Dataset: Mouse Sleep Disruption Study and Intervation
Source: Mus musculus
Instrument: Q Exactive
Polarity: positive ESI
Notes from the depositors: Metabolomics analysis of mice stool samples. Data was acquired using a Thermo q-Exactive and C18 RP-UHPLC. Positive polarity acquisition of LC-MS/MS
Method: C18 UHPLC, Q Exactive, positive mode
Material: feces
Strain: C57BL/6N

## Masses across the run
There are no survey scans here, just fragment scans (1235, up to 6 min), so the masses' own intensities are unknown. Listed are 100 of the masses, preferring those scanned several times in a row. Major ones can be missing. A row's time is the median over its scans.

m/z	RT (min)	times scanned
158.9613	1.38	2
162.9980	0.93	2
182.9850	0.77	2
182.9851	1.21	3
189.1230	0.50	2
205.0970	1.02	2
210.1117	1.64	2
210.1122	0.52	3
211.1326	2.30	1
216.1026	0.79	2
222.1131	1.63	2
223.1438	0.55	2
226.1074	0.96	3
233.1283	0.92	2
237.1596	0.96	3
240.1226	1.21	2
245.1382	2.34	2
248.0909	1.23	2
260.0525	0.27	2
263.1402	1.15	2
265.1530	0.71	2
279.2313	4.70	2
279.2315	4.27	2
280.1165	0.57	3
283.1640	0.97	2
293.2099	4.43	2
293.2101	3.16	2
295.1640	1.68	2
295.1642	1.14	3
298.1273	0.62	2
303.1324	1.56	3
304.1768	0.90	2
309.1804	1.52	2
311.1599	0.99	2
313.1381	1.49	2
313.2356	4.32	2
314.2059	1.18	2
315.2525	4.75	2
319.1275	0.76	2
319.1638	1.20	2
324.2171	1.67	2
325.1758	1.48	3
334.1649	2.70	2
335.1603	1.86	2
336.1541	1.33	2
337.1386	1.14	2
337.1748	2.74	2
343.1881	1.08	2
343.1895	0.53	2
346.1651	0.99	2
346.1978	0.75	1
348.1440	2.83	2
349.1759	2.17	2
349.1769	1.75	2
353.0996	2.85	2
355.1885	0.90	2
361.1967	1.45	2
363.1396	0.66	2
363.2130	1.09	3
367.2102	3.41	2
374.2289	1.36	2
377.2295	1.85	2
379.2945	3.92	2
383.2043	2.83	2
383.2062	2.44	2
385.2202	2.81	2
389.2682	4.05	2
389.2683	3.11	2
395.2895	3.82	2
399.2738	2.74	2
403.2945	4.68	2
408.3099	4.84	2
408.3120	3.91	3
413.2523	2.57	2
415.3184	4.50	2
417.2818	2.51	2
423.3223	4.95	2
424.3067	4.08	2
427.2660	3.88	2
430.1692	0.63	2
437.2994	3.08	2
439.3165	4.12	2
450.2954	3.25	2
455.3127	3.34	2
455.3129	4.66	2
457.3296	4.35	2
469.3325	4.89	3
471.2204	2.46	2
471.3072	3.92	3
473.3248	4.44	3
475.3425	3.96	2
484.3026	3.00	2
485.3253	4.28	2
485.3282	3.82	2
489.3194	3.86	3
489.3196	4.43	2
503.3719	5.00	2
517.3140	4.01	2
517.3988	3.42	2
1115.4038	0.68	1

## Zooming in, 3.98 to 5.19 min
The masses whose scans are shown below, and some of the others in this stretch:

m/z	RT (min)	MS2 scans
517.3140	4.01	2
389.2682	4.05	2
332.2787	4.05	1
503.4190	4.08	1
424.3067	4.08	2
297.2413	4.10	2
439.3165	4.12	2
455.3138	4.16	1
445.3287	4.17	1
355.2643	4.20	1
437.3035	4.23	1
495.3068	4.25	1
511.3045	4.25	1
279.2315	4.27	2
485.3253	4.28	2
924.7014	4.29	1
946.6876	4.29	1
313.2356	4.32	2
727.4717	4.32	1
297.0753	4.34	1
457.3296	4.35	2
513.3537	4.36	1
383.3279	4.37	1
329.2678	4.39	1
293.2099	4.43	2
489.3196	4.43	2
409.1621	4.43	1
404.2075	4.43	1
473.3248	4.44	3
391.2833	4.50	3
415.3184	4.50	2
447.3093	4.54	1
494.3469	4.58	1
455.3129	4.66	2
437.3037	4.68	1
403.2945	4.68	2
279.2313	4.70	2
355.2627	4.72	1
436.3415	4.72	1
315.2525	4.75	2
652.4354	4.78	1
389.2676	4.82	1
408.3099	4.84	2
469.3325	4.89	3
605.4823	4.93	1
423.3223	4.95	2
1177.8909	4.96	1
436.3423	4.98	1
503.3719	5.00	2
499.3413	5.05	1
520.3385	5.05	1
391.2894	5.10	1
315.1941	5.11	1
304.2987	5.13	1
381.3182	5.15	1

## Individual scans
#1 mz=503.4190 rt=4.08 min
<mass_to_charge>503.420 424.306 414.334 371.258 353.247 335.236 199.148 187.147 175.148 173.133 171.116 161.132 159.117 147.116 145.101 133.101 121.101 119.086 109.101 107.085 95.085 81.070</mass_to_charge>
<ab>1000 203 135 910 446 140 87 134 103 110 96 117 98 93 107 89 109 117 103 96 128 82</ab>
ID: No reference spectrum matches. Candidate ion formulas, none certain: C31H55N2O3+ 0.78. The first would be C31H54N2O3 as [M+H]+. Assuming C31H55N2O3+: fragments: 414.334 C27H44NO2+, 199.148 C15H19+, 187.147 C14H19+, 175.148 C13H19+, 173.133 C13H17+, 171.116 C13H15+, 161.132 C12H17+, 159.117 C12H15+, 147.116 C11H15+, 145.101 C11H13+, 133.101 C10H13+, 121.101 C9H13+, 119.086 C9H11+, 109.101 C8H13+, 107.085 C8H11+, 95.085 C7H11+, 81.070 C6H9+.

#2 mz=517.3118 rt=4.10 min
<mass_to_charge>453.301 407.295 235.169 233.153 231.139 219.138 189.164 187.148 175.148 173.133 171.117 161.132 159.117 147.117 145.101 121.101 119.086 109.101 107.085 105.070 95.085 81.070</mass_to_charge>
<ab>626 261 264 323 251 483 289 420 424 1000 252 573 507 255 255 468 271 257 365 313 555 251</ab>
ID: C30H45O7+; most likely C30H44O7 as [M+H]+. No structure assigned.
Peak formulas, by exact mass: 453.301: C29H41O4+; 407.295: C28H39O2+; 235.169: C15H23O2+; 233.153: C15H21O2+; 231.139: C15H19O2+; 219.138: C14H19O2+; 189.164: C14H21+; 187.148: C14H19+; 175.148: C13H19+; 173.133: C13H17+; 171.117: C13H15+; 161.132: C12H17+; 159.117: C12H15+; 147.117: C11H15+; 145.101: C11H13+; 121.101: C9H13+; 119.086: C9H11+; 109.101: C8H13+; 107.085: C8H11+; 105.070: C8H9+; 95.085: C7H11+; 81.070: C6H9+

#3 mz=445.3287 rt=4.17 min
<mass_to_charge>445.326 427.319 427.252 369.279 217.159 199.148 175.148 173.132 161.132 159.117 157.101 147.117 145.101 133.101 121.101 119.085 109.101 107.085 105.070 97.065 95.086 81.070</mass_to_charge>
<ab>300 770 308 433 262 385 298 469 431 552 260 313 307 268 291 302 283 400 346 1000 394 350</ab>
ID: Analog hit: 9-acetyl-17-hydroxy-10,14-dimethyl-20-oxahexacyclo[11.9.0.0<2,10>.0<4,9>.0<14, 19>.0<19,21>]docosane | CC(=O)C12CCCCC1CC1C3CC4OC45CC(O)CCC5(C)C3CCC12C | [M+H]+ | delta +58.0419 | +C3H6O. That gives C28H44O4 ([M+H]+). Treat the relationship as a lead only.
Peak formulas, by exact mass: 445.326: C28H45O4+ (precursor); 427.319: C28H43O3+; 369.279: C25H37O2+; 217.159: C15H21O+; 199.148: C15H19+; 175.148: C13H19+; 173.132: C13H17+; 161.132: C12H17+; 159.117: C12H15+; 157.101: C12H13+; 147.117: C11H15+; 145.101: C11H13+; 133.101: C10H13+; 121.101: C9H13+; 119.085: C9H11+; 109.101: C8H13+; 107.085: C8H11+; 105.070: C8H9+; 95.086: C7H11+; 81.070: C6H9+

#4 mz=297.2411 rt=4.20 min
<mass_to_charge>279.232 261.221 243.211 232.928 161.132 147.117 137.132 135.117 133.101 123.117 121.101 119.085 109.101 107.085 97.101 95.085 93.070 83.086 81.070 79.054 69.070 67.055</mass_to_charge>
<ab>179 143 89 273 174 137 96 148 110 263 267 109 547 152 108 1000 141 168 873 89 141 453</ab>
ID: Tentatively the lipid FA 18:1;O2 (C18H34O4, [M+H-H2O]+).
Peak formulas, by exact mass: 279.232: C18H31O2+; 261.221: C18H29O+; 243.211: C18H27+; 161.132: C12H17+; 147.117: C11H15+; 137.132: C10H17+; 135.117: C10H15+; 133.101: C10H13+; 123.117: C9H15+; 121.101: C9H13+; 119.085: C9H11+; 109.101: C8H13+; 107.085: C8H11+; 97.101: C7H13+; 95.085: C7H11+; 93.070: C7H9+; 83.086: C6H11+; 81.070: C6H9+; 79.054: C6H7+; 69.070: C5H9+; 67.055: C5H7+

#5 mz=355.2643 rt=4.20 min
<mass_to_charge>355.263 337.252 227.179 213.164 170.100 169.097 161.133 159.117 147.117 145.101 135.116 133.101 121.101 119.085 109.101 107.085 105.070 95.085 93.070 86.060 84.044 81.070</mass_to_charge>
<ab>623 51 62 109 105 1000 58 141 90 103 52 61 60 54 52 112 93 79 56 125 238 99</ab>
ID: Composition C24H35O2+; not identified further. May be an in-source fragment.

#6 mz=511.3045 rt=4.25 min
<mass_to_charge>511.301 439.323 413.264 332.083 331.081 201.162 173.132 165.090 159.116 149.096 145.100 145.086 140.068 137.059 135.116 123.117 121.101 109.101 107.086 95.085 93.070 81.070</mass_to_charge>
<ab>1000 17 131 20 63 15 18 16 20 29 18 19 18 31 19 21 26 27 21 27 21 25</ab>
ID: C29H44NaO6+; most likely C29H44O6 as [M+Na]+. No structure assigned.
Peak formulas, by exact mass: 511.301: C29H44NaO6+ (precursor); 413.264: C24H38NaO4+; 173.132: C13H17+; 165.090: C10H13O2+; 159.116: C12H15+; 149.096: C10H13O+; 145.100: C11H13+; 145.086: C7H13O3+; 137.059: C8H9O2+; 135.116: C10H15+; 123.117: C9H15+; 121.101: C9H13+; 109.101: C8H13+; 107.086: C8H11+; 95.085: C7H11+; 93.070: C7H9+; 81.070: C6H9+
Ranked candidates for C29H44O6 [M+Na]+: CC(C)C1=CC(=O)OC1C(O)C(C)C1CCC2C3CC(=O)C4CC(O)C(O)CC4(C)C3CCC12C: 0.21; Trametin B, CC(=CCC(C(=O)O)C1CC(O)C2(C)C3=C(CCC12C)C1(C)CCC(O)C(C)(C)C1CC3)C(=O)O: 0.04; other: 0.75

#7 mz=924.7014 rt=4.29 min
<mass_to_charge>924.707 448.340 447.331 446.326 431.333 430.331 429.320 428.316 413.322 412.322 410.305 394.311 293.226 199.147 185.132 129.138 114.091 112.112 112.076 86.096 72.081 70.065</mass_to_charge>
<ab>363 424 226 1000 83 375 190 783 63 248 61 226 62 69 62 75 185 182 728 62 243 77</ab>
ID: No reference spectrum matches. No formula scored well. Low-mass fragments fit 129.138 C7H17N2+, 112.112 C7H14N+, 86.096 C5H12N+, 72.081 C4H10N+, 70.065 C4H8N+.

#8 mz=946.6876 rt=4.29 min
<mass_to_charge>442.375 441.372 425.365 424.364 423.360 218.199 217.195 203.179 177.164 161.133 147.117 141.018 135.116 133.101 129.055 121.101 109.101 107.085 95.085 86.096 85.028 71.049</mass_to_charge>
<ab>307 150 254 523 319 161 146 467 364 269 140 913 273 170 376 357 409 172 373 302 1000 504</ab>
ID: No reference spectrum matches. No formula scored well. Low-mass fragments fit 161.133 C12H17+, 147.117 C11H15+, 135.116 C10H15+, 133.101 C10H13+, 121.101 C9H13+, 109.101 C8H13+, 107.085 C8H11+, 95.085 C7H11+, 86.096 C5H12N+, 85.028 C4H5O2+, 71.049 C4H7O+.

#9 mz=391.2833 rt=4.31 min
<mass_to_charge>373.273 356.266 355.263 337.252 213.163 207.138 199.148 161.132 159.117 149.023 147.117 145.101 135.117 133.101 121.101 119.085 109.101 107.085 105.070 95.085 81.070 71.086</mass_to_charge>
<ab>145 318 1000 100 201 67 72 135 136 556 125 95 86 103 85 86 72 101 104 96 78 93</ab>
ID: Likely 12-Ketolithocholic acid, CC(CCC(=O)O)C1CCC2C3CCC4CC(O)CCC4(C)C3CC(=O)C12C or a close isomer (C24H38O4, [M+H]+). Likely class: Steroids and steroid derivatives.
Peak formulas, by exact mass: 373.273: C24H37O3+; 355.263: C24H35O2+; 337.252: C24H33O+; 213.163: C16H21+; 207.138: C13H19O2+; 199.148: C15H19+; 161.132: C12H17+; 159.117: C12H15+; 149.023: C8H5O3+; 147.117: C11H15+; 145.101: C11H13+; 135.117: C10H15+; 133.101: C10H13+; 121.101: C9H13+; 119.085: C9H11+; 109.101: C8H13+; 107.085: C8H11+; 105.070: C8H9+; 95.085: C7H11+; 81.070: C6H9+; 71.086: C5H11+
Ranked candidates for C24H38O4 [M+H]+: 12-Ketolithocholic acid, CC(CCC(=O)O)C1CCC2C3CCC4CC(O)CCC4(C)C3CC(=O)C12C: 0.28; 3beta-Hydroxy-11-oxo-5beta-cholan-24-oic Acid, CC(CCC(=O)O)C1CCC2C3CCC4CC(O)CCC4(C)C3C(=O)CC12C: 0.12; 3alpha,7beta-Dihydroxy-5beta-chol-22-en-24-oic Acid, CC(C=CC(=O)O)C1CCC2C3C(O)CC4CC(O)CCC4(C)C3CCC12C: 0.06; 7beta-Hydroxy-12-oxo-5beta-cholan-24-oic Acid, CC(CCC(=O)O)C1CCC2C3C(O)CC4CCCCC4(C)C3CC(=O)C12C: 0.05; other: 0.49

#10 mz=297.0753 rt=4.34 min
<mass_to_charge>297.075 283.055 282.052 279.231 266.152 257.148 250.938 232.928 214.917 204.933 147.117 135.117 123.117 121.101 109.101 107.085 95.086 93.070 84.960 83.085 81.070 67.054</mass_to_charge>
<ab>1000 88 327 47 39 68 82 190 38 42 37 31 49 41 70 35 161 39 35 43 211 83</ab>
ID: Ion formula probably C17H13O5+.

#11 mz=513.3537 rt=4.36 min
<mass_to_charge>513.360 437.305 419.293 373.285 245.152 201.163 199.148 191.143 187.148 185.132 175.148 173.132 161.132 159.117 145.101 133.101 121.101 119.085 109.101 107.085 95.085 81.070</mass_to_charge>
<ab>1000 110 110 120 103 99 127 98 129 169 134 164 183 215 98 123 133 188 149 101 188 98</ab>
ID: Composition C32H49O5+; not identified further. Likely class: Prenol lipids.
Peak formulas, by exact mass: 513.360: C32H49O5+ (precursor); 437.305: C29H41O3+; 419.293: C29H39O2+; 245.152: C16H21O2+; 201.163: C15H21+; 199.148: C15H19+; 191.143: C13H19O+; 187.148: C14H19+; 185.132: C14H17+; 175.148: C13H19+; 173.132: C13H17+; 161.132: C12H17+; 159.117: C12H15+; 145.101: C11H13+; 133.101: C10H13+; 121.101: C9H13+; 119.085: C9H11+; 109.101: C8H13+; 107.085: C8H11+; 95.085: C7H11+; 81.070: C6H9+

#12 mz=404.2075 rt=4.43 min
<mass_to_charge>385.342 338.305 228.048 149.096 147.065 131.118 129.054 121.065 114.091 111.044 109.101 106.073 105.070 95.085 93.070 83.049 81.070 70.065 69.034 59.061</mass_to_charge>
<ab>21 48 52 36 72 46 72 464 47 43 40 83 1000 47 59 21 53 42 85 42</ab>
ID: C22H30NO6+; most likely C22H26O6 as [M+NH4]+. No structure assigned.
Peak formulas, by exact mass: 147.065: C6H11O4+; 129.054: C6H9O3+; 121.065: C8H9O+; 111.044: C6H7O2+; 109.101: C8H13+; 105.070: C8H9+; 95.085: C7H11+; 93.070: C7H9+; 81.070: C6H9+; 69.034: C4H5O+
Ranked candidates for C22H26O6 [M+NH4]+: Cc1ccc(C2OC3COC(c4ccc(C)cc4)OC3C(C(O)CO)O2)cc1: 0.47; Cc1ccc(C2OCC(C(O)C(O)C3COC(c4ccc(C)cc4)O3)O2)cc1: 0.09; Cc1ccccc1C1OC2COC(c3ccccc3C)OC2C(C(O)CO)O1: 0.04; Cc1ccc(C2OCC(C3OC(c4ccc(C)cc4)OC3C(O)CO)O2)cc1: 0.03; other: 0.37

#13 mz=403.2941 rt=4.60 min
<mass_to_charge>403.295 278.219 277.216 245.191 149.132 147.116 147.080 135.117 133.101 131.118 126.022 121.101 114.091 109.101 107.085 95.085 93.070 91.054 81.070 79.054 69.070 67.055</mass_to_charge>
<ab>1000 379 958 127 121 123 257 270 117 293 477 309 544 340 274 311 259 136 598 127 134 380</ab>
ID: Ion formula probably C24H39N2O3+. This ion alone may not settle the call.
Peak formulas, by exact mass: 403.295: C24H39N2O3+ (precursor); 277.216: C18H29O2+; 245.191: C17H25O+; 149.132: C11H17+; 147.116: C11H15+; 147.080: C10H11O+; 135.117: C10H15+; 133.101: C10H13+; 131.118: C6H15N2O+; 121.101: C9H13+; 114.091: C6H12NO+; 109.101: C8H13+; 107.085: C8H11+; 95.085: C7H11+; 93.070: C7H9+; 91.054: C7H7+; 81.070: C6H9+; 79.054: C6H7+; 69.070: C5H9+; 67.055: C5H7+

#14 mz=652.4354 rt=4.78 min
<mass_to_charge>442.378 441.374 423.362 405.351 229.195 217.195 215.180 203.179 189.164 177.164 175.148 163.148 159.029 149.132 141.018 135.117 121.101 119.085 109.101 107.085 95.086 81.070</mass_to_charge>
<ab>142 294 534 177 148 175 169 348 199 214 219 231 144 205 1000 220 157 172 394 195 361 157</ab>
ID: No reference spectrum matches. Candidate ion formulas, none certain: C43H58NO4+ 0.18. Low-mass fragments fit 163.148 C12H19+, 149.132 C11H17+, 135.117 C10H15+, 121.101 C9H13+, 119.085 C9H11+, 109.101 C8H13+, 107.085 C8H11+, 95.086 C7H11+, 81.070 C6H9+.

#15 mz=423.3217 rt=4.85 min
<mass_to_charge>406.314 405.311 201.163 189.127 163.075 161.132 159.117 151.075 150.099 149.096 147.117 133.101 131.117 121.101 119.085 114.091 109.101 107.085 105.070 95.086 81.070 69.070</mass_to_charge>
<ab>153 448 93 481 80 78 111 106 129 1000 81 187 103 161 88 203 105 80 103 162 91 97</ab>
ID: Composition C24H43N2O4+; not identified further.
Peak formulas, by exact mass: 405.311: C24H41N2O3+; 201.163: C15H21+; 189.127: C13H17O+; 163.075: C10H11O2+; 161.132: C12H17+; 159.117: C12H15+; 151.075: C9H11O2+; 149.096: C10H13O+; 147.117: C11H15+; 133.101: C10H13+; 131.117: C6H15N2O+; 121.101: C9H13+; 119.085: C9H11+; 114.091: C6H12NO+; 109.101: C8H13+; 107.085: C8H11+; 105.070: C8H9+; 95.086: C7H11+; 81.070: C6H9+; 69.070: C5H9+

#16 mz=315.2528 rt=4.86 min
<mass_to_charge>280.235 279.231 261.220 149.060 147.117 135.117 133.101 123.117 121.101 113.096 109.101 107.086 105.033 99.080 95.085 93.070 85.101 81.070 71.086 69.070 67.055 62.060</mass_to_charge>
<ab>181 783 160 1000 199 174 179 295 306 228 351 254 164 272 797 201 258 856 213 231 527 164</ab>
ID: Composition C18H35O4+; not identified further. Likely class: Fatty Acyls.
Peak formulas, by exact mass: 279.231: C18H31O2+; 261.220: C18H29O+; 147.117: C11H15+; 135.117: C10H15+; 133.101: C10H13+; 123.117: C9H15+; 121.101: C9H13+; 113.096: C7H13O+; 109.101: C8H13+; 107.086: C8H11+; 105.033: C7H5O+; 99.080: C6H11O+; 95.085: C7H11+; 93.070: C7H9+; 85.101: C6H13+; 81.070: C6H9+; 71.086: C5H11+; 69.070: C5H9+; 67.055: C5H7+

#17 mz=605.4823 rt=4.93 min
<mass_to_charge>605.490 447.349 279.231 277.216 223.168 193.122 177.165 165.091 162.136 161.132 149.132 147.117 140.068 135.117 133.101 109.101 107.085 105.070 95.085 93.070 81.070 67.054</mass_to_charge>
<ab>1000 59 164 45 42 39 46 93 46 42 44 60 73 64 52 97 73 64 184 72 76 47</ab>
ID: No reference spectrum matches. No formula scored well. Low-mass fragments fit 161.132 C12H17+, 149.132 C11H17+, 147.117 C11H15+, 135.117 C10H15+, 133.101 C10H13+, 109.101 C8H13+, 107.085 C8H11+, 105.070 C8H9+, 95.085 C7H11+, 93.070 C7H9+, 81.070 C6H9+, 67.054 C5H7+.

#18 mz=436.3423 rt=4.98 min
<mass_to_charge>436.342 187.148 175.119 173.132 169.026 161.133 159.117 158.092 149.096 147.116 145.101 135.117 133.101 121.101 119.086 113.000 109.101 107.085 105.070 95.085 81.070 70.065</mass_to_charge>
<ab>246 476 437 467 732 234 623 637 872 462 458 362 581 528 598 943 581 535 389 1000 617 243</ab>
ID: Ion formula probably C26H46NO4+.
Peak formulas, by exact mass: 436.342: C26H46NO4+ (precursor); 187.148: C14H19+; 173.132: C13H17+; 161.133: C12H17+; 159.117: C12H15+; 149.096: C10H13O+; 147.116: C11H15+; 145.101: C11H13+; 135.117: C10H15+; 133.101: C10H13+; 121.101: C9H13+; 119.086: C9H11+; 109.101: C8H13+; 107.085: C8H11+; 105.070: C8H9+; 95.085: C7H11+; 81.070: C6H9+; 70.065: C4H8N+

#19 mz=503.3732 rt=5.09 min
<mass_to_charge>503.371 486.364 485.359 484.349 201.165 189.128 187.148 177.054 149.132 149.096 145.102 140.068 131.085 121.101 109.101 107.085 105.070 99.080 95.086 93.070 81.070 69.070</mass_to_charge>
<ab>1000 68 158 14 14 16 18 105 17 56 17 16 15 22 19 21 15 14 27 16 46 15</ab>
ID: C29H52NaO5+; most likely C29H52O5 as [M+Na]+. No structure assigned.
Peak formulas, by exact mass: 503.371: C29H52NaO5+ (precursor); 485.359: C29H50NaO4+; 189.128: C13H17O+; 187.148: C14H19+; 177.054: C10H9O3+; 149.132: C11H17+; 149.096: C10H13O+; 145.102: C11H13+; 131.085: C10H11+; 121.101: C9H13+; 109.101: C8H13+; 107.085: C8H11+; 105.070: C8H9+; 99.080: C6H11O+; 95.086: C7H11+; 93.070: C7H9+; 81.070: C6H9+; 69.070: C5H9+

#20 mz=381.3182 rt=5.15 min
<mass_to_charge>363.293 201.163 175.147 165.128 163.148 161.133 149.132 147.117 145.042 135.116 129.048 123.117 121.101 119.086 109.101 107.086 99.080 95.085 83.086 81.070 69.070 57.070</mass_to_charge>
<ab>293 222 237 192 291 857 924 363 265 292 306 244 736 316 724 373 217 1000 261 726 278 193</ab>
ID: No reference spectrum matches. No formula scored well. Low-mass fragments fit 165.128 C11H17O+, 163.148 C12H19+, 161.133 C12H17+, 149.132 C11H17+, 147.117 C11H15+, 135.116 C10H15+, 123.117 C9H15+, 121.101 C9H13+, 119.086 C9H11+, 109.101 C8H13+, 107.086 C8H11+, 95.085 C7H11+, 83.086 C6H11+, 81.070 C6H9+, 69.070 C5H9+, 57.070 C4H9+.

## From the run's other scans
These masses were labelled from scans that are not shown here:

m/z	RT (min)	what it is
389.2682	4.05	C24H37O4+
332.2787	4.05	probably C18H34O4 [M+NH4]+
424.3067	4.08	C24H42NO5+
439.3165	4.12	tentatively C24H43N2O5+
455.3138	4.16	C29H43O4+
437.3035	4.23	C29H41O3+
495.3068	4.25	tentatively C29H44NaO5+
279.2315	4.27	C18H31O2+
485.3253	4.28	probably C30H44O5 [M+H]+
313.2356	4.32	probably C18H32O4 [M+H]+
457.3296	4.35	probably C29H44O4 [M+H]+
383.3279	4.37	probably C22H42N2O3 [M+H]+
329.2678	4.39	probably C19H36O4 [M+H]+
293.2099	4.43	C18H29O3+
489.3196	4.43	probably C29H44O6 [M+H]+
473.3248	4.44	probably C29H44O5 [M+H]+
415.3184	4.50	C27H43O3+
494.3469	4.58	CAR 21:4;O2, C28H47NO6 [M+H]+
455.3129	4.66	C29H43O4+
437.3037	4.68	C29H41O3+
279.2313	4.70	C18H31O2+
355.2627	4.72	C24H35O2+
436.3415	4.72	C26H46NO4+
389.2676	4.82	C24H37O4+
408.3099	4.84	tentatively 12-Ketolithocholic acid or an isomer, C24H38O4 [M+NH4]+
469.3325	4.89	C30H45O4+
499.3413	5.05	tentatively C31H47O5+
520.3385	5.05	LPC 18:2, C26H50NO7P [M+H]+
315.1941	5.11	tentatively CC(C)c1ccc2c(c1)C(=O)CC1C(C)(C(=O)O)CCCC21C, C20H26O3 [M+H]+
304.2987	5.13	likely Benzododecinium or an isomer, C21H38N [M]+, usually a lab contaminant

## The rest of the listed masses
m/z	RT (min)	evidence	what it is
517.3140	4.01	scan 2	probably C30H44O7 [M+H]+
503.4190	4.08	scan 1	no label
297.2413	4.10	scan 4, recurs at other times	tentatively FA 18:1;O2, C18H34O4 [M+H-H2O]+ (perhaps background, or a peak's tail)
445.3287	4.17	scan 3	probably C28H44O4 [M+H]+
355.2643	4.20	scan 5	probably C24H35O2+
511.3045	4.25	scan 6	probably C29H44O6 [M+Na]+
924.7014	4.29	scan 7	no label
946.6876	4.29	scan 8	no label
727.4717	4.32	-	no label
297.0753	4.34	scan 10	tentatively C17H13O5+
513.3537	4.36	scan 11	C32H49O5+
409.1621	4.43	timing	probably [M+Na]+ of the molecule that gives 404.2075 (C22H26O6)
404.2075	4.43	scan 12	probably C22H26O6 [M+NH4]+
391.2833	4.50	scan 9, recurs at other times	likely 12-Ketolithocholic acid or an isomer, C24H38O4 [M+H]+ (perhaps background, or a peak's tail)
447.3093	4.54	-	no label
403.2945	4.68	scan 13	tentatively C24H39N2O3+
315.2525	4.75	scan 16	C18H35O4+
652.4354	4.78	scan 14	no label
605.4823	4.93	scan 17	no label
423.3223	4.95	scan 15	C24H43N2O4+
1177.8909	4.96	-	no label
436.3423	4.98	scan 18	tentatively C26H46NO4+
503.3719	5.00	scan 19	probably C29H52O5 [M+Na]+
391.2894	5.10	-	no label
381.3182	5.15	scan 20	no label

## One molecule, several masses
- At 4.43 min, 2 masses probably come from one molecule, C22H26O6: 404.2075 [M+NH4]+ and 409.1621 [M+Na]+.